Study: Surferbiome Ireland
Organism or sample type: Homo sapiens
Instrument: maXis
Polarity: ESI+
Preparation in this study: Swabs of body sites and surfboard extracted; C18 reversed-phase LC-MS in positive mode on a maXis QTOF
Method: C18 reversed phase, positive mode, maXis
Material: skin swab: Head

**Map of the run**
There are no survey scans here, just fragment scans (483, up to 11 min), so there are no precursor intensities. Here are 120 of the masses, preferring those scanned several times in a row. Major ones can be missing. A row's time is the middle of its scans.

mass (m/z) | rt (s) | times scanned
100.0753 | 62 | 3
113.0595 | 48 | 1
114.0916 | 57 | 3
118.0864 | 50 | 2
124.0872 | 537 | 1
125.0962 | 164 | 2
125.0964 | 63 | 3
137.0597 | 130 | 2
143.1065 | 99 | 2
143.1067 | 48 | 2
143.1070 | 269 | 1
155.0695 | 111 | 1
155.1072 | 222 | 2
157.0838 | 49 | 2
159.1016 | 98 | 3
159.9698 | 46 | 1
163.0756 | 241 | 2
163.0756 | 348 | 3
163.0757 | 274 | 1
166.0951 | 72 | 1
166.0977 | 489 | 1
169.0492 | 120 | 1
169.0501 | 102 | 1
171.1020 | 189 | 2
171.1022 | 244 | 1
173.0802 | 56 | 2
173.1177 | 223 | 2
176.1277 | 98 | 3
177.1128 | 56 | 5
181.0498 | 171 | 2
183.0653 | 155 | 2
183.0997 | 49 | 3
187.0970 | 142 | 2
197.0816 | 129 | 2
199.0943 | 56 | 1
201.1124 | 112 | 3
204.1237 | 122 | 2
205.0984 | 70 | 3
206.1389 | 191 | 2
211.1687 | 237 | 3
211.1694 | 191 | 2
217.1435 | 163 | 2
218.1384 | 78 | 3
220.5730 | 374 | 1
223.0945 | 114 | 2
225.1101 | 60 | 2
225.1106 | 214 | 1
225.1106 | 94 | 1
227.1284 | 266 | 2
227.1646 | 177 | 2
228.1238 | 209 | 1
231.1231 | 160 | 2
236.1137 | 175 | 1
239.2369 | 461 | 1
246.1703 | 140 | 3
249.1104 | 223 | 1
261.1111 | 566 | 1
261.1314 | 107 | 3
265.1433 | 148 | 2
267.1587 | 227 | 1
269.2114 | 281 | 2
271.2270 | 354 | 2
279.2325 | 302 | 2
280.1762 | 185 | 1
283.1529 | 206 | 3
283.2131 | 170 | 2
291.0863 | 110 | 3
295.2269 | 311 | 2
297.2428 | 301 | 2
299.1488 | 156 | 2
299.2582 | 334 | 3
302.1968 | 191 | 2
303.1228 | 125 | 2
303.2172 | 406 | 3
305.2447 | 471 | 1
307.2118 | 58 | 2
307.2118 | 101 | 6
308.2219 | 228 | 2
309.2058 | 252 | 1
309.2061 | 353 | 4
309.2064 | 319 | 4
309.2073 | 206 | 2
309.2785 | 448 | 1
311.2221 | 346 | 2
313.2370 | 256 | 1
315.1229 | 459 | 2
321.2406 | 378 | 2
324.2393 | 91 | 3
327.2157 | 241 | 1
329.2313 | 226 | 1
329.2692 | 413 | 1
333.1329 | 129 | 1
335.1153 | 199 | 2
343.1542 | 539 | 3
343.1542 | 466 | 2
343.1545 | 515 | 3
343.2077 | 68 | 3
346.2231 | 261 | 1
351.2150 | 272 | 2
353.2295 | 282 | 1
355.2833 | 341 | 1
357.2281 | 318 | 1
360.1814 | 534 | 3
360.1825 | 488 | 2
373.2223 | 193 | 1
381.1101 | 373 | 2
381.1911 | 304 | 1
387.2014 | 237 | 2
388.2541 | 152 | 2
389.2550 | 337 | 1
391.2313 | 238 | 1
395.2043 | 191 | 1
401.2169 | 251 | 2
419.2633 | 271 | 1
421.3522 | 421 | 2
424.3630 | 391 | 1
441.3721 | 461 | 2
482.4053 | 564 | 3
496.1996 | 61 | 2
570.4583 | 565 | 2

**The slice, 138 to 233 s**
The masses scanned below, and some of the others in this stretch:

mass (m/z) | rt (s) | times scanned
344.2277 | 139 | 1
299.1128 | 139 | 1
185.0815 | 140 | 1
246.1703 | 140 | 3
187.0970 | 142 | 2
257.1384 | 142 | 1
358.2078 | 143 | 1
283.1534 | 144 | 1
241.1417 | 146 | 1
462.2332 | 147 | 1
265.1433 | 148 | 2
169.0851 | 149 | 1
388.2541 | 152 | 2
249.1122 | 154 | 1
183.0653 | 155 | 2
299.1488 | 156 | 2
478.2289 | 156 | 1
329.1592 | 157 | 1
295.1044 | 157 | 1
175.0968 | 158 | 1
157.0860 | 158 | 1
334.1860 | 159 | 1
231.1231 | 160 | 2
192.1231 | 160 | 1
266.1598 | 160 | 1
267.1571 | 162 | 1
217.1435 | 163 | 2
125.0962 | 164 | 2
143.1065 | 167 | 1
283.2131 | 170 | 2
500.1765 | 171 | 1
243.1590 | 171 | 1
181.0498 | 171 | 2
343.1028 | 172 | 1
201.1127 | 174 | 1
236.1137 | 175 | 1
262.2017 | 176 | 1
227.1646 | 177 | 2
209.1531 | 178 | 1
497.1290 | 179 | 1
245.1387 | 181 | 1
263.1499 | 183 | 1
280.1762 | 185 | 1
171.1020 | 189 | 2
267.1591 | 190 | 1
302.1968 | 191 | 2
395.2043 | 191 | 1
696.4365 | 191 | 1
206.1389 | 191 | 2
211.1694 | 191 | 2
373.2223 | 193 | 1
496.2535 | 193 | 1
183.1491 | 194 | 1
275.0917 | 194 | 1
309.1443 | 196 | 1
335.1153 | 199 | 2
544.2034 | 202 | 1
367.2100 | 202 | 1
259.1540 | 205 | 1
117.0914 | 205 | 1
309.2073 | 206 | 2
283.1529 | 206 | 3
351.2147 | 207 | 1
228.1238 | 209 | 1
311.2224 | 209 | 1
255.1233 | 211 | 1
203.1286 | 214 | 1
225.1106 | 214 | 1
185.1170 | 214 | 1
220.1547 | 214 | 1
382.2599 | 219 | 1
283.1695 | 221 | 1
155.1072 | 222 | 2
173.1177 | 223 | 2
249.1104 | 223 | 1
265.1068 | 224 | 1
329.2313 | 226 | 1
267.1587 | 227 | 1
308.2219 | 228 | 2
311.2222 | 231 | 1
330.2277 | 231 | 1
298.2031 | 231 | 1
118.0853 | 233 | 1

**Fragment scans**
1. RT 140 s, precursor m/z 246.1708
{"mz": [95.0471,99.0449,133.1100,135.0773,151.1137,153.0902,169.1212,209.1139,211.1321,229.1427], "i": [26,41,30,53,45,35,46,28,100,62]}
Best ion formula, uncertain: C12H24NO4+. Much of the strong signal is not assigned to this ion.

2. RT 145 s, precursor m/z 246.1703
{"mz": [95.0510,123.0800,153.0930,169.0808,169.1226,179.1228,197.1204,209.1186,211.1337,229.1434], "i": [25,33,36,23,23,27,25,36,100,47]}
Composition C12H24NO4+; not identified further. Much of the strong signal is not assigned to this ion.

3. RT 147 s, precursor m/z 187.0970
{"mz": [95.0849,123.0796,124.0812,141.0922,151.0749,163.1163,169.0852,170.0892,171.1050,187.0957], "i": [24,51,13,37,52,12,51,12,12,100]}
Likely formula C9H14O4 ([M+H]+, ion C9H15O4+). Confidence 0.86.
Peak formulas, by exact mass: 187.0957 C9H15O4+ (precursor); 169.0852 C9H13O3+ loss of H2O; 151.0749 C9H11O2+ loss of 2 H2O; 123.0796 C8H11O+ loss of CH2O2 + H2O; 95.0849 C7H11+ loss of C2H4O4

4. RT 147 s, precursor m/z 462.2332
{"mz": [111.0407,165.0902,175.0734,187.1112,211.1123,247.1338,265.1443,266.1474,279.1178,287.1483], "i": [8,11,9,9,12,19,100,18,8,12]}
Best ion formula, uncertain: C21H36NO10+. Confidence 0.81.
Peak formulas, by exact mass: 287.1483 C14H23O6+; 265.1443 C15H21O4+; 247.1338 C15H19O3+; 211.1123 C15H15O+; 187.1112 C13H15O+; 165.0902 C10H13O2+

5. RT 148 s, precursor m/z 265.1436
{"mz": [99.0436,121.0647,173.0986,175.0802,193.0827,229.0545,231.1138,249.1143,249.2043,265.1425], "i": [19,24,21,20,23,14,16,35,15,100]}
Likely formula C15H20O4 ([M+H]+, ion C15H21O4+). Much of the strong signal is not assigned to this ion.

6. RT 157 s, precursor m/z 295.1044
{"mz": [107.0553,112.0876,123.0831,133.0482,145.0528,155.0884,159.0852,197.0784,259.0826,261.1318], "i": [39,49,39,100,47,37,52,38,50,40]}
Best ion formula, uncertain: C11H19O9+. This scan alone may not settle the call. Much of the strong signal is not assigned to this ion.

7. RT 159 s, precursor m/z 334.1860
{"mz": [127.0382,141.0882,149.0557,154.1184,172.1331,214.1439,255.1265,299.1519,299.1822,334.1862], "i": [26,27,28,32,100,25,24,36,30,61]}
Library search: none. Formula: undetermined. Losses from the precursor: C6H10O5 to 172.1331.

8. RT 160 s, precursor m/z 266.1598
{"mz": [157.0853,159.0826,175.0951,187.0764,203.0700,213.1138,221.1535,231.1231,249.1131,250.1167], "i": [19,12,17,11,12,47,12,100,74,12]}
A weak lead: MG 8:1;O2, C11H20O6, [M+NH4]+.

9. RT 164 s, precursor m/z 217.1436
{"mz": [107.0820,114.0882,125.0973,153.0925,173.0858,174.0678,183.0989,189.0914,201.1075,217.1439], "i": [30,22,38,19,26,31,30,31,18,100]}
Best ion formula, uncertain: C11H21O4+. This scan alone may not settle the call. Much of the strong signal is not assigned to this ion.

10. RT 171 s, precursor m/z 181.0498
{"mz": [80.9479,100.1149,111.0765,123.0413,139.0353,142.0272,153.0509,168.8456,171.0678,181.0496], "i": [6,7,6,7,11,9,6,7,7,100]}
Best ion formula, uncertain: C9H9O4+.

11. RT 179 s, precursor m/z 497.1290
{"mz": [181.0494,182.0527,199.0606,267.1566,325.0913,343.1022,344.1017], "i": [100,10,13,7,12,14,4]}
Likely formula C22H24O13 ([M+H]+, ion C22H25O13+). Confidence 0.96.
Ranked candidates for C22H24O13 [M+H]+: COc1cc(C(=O)OCC2OC(Oc3ccc(O)c(C(=O)O)c3)C(O)C(O)C2O)cc(OC)c1O (0.24); something else (0.76)
Peak formulas, by exact mass: 343.1022 C15H19O9+; 325.0913 C15H17O8+; 199.0606 C9H11O5+; 181.0494 C9H9O4+

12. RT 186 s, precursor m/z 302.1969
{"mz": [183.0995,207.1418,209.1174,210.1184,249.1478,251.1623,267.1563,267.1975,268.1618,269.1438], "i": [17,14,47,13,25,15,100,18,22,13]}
Composition C15H28NO5+; not identified further.

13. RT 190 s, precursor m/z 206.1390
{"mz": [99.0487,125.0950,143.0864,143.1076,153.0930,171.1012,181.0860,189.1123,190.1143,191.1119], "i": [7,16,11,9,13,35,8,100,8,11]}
Composition C9H20NO4+; not identified further. This scan alone may not settle the call. Confidence 0.93.
Peak formulas, by exact mass: 189.1123 C9H17O4+ loss of NH3; 171.1012 C9H15O3+ loss of H2O + NH3; 143.1076 C8H15O2+ loss of CH5NO2

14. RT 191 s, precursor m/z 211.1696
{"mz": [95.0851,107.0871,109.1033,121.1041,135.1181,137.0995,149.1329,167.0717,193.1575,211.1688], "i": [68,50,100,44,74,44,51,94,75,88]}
Composition C13H23O2+; not identified further.

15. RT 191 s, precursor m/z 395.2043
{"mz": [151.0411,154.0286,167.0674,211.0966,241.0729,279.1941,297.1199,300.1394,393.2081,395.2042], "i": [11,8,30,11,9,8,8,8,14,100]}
Best ion formula, uncertain: C19H32NaO7+. This ion alone may not settle the call.

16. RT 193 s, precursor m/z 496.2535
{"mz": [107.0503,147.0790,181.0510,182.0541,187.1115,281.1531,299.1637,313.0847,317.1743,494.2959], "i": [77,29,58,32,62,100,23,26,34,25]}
Best ion formula, uncertain: C25H38NO9+.

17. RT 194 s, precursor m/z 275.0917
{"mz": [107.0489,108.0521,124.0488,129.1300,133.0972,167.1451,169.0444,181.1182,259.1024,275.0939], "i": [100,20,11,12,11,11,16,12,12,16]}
Best ion formula, uncertain: C15H15O5+.

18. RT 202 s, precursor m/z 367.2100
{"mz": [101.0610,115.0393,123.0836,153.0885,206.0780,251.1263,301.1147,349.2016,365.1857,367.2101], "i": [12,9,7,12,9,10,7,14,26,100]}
Best ion formula, uncertain: C18H32NaO6+. This scan alone may not settle the call.

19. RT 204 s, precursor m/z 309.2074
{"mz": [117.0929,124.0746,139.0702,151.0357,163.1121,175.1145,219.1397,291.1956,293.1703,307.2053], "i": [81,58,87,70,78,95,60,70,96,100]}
Best ion formula, uncertain: C18H29O4+. This scan alone may not settle the call. Much of the strong signal is not assigned to this ion.

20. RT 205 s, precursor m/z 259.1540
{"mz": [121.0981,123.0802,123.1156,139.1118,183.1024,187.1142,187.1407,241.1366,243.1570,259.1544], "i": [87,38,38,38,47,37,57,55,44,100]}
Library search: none. Formula: undetermined.

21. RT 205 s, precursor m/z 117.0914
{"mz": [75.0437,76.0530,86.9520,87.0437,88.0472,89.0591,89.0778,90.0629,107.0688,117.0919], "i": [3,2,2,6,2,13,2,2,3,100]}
Likely formula C6H12O2 ([M+H]+, ion C6H13O2+). This scan alone may not settle the call. Confidence 0.84.
Ranked candidates for C6H12O2 [M+H]+: hexanoate, CCCCCC(=O)O (0.34); Methyl pentanoate, CCCCC(=O)OC (0.10); 2-ethylbutyric acid, CCC(CC)C(=O)O (0.06); 4-Methylvaleric acid, CC(C)CCC(=O)O (0.04); 2-Methylvaleric Acid, CCCC(C)C(=O)O (0.04); something else (0.42)
Peak formulas, by exact mass: 117.0919 C6H13O2+ (precursor); 89.0591 C4H9O2+ loss of C2H4; 87.0437 C4H7O2+ loss of C2H6; 75.0437 C3H7O2+ loss of C3H6

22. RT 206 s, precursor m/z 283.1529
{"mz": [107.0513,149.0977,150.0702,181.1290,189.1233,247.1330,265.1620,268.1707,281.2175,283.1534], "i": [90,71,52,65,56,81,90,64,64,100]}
Best ion formula, uncertain: C15H23O5+. This scan alone may not settle the call. Much of the strong signal is not assigned to this ion.

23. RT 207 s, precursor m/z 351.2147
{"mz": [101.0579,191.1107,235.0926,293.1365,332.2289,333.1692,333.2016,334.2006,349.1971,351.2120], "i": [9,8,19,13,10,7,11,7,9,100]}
Best ion formula, uncertain: C18H32NaO5+. This ion alone may not settle the call.

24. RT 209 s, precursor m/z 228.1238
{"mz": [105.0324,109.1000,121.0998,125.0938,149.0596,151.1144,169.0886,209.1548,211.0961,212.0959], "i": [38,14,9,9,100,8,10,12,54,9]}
Composition C11H18NO4+; not identified further. This scan alone may not settle the call. Confidence 0.96.
Peak formulas, by exact mass: 211.0961 C11H15O4+ loss of NH3; 149.0596 C9H9O2+; 105.0324 C7H5O+

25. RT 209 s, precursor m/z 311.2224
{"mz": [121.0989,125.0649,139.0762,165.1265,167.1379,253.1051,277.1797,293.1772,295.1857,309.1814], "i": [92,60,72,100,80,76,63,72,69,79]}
Composition C18H31O4+; not identified further. Much of the strong signal is not assigned to this ion.

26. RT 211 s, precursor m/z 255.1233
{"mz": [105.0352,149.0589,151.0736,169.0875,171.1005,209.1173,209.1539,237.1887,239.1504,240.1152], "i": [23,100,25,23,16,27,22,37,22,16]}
Likely formula C13H18O5 ([M+H]+, ion C13H19O5+). Much of the strong signal is not assigned to this ion.

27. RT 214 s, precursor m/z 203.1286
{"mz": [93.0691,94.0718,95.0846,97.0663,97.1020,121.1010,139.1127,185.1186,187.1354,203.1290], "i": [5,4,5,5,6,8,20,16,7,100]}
Composition C10H19O4+; not identified further. This scan alone may not settle the call.

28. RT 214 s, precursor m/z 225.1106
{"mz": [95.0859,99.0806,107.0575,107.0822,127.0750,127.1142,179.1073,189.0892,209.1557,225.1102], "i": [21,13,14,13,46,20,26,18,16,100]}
Composition C10H18NaO4+; not identified further. This ion alone may not settle the call.

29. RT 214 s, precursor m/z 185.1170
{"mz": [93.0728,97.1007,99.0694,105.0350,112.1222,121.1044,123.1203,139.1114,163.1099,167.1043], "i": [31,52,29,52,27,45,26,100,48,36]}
Composition C10H17O3+; not identified further. Much of the strong signal is not assigned to this ion.

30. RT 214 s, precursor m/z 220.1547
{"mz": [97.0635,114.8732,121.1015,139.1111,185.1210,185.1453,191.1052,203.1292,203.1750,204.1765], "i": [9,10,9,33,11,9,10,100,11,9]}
Composition C10H22NO4+; not identified further.

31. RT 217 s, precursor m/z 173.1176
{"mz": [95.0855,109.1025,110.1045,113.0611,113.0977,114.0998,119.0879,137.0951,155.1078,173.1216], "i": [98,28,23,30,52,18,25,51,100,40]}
Composition C9H17O3+; not identified further. This scan alone may not settle the call.

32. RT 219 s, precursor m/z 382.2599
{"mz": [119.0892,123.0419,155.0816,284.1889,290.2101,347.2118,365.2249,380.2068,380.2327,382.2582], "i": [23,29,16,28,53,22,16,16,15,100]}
Best ion formula, uncertain: C21H36NO5+. Much of the strong signal is not assigned to this ion.

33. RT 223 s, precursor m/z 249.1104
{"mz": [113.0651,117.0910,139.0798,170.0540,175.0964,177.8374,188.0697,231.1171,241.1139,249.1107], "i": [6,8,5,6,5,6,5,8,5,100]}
Best ion formula, uncertain: C12H18NaO4+. This scan alone may not settle the call.

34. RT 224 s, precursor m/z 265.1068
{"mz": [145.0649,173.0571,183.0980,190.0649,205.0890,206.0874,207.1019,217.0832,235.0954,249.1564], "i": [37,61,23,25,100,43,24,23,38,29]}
Best ion formula, uncertain: C14H17O5+. This scan alone may not settle the call. Much of the strong signal is not assigned to this ion.

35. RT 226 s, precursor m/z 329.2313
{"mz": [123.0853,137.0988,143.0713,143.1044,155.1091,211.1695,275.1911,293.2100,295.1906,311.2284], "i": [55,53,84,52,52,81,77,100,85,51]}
Best ion formula, uncertain: C18H33O5+. This scan alone may not settle the call. Much of the strong signal is not assigned to this ion.

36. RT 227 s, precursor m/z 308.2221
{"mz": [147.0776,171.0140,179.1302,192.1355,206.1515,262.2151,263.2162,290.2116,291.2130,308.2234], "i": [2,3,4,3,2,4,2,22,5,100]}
Likely formula C18H29NO3 ([M+H]+, ion C18H30NO3+). Confidence 0.72.
Ranked candidates for C18H29NO3 [M+H]+: O=C(O)CC1(CN2CC3(CCCCC3)CC2=O)CCCCC1 (0.13); something else (0.87)
Peak formulas, by exact mass: 308.2234 C18H30NO3+ (precursor); 290.2116 C18H28NO2+ loss of H2O; 262.2151 C17H28NO+ loss of CH2O2; 179.1302 C11H17NO+•

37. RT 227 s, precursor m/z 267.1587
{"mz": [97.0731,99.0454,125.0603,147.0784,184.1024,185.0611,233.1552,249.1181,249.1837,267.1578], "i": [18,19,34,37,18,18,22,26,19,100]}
Best ion formula, uncertain: C13H24NaO4+. This scan alone may not settle the call.

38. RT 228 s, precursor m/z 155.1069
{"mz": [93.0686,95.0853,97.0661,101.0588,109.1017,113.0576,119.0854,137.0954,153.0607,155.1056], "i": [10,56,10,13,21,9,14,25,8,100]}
Composition C9H15O2+; not identified further. This scan alone may not settle the call. Confidence 0.98.
Ranked candidates for C9H14O2 [M+H]+: Octahydrocoumarin, trans-(-)-, O=C1CCC2CCCCC2O1 (0.07); 5-pentyl-3H-furan-2-one, CCCCCC1=CCC(=O)O1 (0.06); CCCCC1C=CCC(=O)O1 (in silico) (0.03); something else (0.84)
Peak formulas, by exact mass: 155.1056 C9H15O2+ (precursor); 137.0954 C9H13O+ loss of H2O; 119.0854 C9H11+ loss of 2 H2O; 109.1017 C8H13+ loss of CH2O2; 101.0588 C5H9O2+ loss of C4H6; 95.0853 C7H11+ loss of C2H4O2

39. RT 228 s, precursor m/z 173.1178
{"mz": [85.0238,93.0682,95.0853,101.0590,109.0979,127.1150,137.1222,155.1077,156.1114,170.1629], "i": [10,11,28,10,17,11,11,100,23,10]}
Composition C9H17O3+; not identified further. This scan alone may not settle the call.

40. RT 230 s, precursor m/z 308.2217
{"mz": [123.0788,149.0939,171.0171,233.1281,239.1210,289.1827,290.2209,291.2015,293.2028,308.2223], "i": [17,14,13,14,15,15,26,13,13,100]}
Best ion formula, uncertain: C18H30NO3+. Much of the strong signal is not assigned to this ion.

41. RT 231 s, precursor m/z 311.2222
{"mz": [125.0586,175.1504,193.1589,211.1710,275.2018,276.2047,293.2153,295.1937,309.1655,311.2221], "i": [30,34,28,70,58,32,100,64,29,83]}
Likely formula C18H30O4 ([M+H]+, ion C18H31O4+).

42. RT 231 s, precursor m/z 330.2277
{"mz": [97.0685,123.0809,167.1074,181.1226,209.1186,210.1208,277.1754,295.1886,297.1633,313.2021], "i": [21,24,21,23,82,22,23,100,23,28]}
Composition C17H32NO5+; not identified further. Much of the strong signal is not assigned to this ion.

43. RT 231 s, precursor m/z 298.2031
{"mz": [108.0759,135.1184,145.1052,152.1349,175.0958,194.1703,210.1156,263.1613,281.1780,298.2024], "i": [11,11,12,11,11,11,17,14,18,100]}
Best ion formula, uncertain: C16H28NO4+. This scan alone may not settle the call. Much of the strong signal is not assigned to this ion.

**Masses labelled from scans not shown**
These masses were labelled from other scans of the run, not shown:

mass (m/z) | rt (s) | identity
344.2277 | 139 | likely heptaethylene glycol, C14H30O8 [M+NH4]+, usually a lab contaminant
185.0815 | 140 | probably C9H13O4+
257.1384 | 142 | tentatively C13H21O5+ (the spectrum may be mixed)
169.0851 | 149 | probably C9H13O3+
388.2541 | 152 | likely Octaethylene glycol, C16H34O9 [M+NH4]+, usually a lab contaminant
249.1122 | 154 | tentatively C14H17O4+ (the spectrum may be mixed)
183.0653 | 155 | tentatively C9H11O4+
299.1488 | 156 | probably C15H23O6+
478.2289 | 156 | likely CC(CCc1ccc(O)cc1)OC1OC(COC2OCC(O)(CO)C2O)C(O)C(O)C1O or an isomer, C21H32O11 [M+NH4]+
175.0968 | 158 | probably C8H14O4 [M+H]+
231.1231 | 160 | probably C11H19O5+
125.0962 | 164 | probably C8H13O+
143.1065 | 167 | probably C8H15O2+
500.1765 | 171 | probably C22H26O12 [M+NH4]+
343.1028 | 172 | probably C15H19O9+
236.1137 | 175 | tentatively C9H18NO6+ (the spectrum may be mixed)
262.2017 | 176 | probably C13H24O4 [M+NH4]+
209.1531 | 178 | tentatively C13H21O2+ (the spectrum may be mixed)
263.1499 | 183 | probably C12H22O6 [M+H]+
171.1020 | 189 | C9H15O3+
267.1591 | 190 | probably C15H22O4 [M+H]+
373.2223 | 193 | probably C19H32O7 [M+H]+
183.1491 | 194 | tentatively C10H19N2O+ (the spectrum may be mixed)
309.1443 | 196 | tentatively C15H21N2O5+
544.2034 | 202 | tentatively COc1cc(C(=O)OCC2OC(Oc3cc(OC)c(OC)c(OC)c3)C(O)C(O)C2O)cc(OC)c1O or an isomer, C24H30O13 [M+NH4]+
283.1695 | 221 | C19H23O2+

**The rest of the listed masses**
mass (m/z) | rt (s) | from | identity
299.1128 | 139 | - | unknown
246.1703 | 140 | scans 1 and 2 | tentatively C12H24NO4+ (the spectrum may be mixed)
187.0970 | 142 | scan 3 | probably C9H14O4 [M+H]+
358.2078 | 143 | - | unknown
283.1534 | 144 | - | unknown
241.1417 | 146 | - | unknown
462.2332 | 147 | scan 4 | tentatively C21H36NO10+
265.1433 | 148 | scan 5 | probably C15H20O4 [M+H]+ (the spectrum may be mixed)
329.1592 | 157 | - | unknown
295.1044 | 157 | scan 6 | tentatively C11H19O9+ (the spectrum may be mixed)
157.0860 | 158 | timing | probably [M+H-H2O]+ of the molecule that gives 175.0968 (C8H14O4)
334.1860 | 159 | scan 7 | unknown
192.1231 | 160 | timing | probably [M+NH4]+ of the molecule that gives 175.0968 (C8H14O4)
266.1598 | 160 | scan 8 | tentatively MG 8:1;O2, C11H20O6 [M+NH4]+
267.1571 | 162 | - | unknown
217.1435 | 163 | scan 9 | tentatively C11H21O4+ (the spectrum may be mixed)
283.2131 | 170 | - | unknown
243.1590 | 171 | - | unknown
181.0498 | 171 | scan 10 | tentatively C9H9O4+
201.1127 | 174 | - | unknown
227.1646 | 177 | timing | probably [M+H-H2O]+ of the molecule that gives 262.2017 (C13H24O4)
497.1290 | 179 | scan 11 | probably C22H24O13 [M+H]+
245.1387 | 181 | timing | probably [M+H-H2O]+ of the molecule that gives 263.1499 (C12H22O6)
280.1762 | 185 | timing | probably [M+NH4]+ of the molecule that gives 263.1499 (C12H22O6)
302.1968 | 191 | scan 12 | probably C15H28NO5+
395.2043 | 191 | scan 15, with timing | probably [M+Na]+ of the molecule that gives 373.2223 (C19H32O7)
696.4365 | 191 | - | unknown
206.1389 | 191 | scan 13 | probably C9H20NO4+
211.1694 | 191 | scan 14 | probably C13H23O2+
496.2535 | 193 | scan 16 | tentatively C25H38NO9+
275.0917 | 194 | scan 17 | tentatively C15H15O5+
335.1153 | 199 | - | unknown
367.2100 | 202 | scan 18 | tentatively C18H32NaO6+
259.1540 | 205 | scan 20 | unknown
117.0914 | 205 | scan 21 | probably C6H12O2 [M+H]+
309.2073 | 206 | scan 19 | tentatively C18H29O4+ (the spectrum may be mixed)
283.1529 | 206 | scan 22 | tentatively C15H23O5+ (the spectrum may be mixed)
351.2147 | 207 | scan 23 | tentatively C18H32NaO5+
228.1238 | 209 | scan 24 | probably C11H18NO4+
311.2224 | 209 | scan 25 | probably C18H31O4+ (the spectrum may be mixed)
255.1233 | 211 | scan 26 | probably C13H18O5 [M+H]+ (the spectrum may be mixed)
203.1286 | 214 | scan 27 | probably C10H19O4+
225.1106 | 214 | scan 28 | probably C10H18NaO4+
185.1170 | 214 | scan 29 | probably C10H17O3+ (the spectrum may be mixed)
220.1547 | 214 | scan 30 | probably C10H22NO4+
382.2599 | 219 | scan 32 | tentatively C21H36NO5+ (the spectrum may be mixed)
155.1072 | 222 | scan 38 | probably C9H15O2+
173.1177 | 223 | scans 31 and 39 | probably C9H17O3+
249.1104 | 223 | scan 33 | tentatively C12H18NaO4+
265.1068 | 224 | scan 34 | tentatively C14H17O5+ (the spectrum may be mixed)
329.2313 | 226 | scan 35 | tentatively C18H33O5+ (the spectrum may be mixed)
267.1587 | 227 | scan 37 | tentatively C13H24NaO4+
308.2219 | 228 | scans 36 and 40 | probably C18H29NO3 [M+H]+
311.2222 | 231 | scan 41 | probably C18H30O4 [M+H]+
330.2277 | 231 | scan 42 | probably C17H32NO5+ (the spectrum may be mixed)
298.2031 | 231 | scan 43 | tentatively C16H28NO4+ (the spectrum may be mixed)
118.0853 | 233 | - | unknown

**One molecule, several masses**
- At 158 s, 3 masses probably come from one molecule, C8H14O4: 175.0968 [M+H]+, 192.1231 [M+NH4]+ and 157.0860 [M+H-H2O]+.
- At 176 s, 2 masses probably come from one molecule, C13H24O4: 262.2017 [M+NH4]+ and 227.1646 [M+H-H2O]+.
- At 183 s, 3 masses probably come from one molecule, C12H22O6: 263.1499 [M+H]+, 280.1762 [M+NH4]+ and 245.1387 [M+H-H2O]+.
- At 193 s, 2 masses probably come from one molecule, C19H32O7: 373.2223 [M+H]+ and 395.2043 [M+Na]+.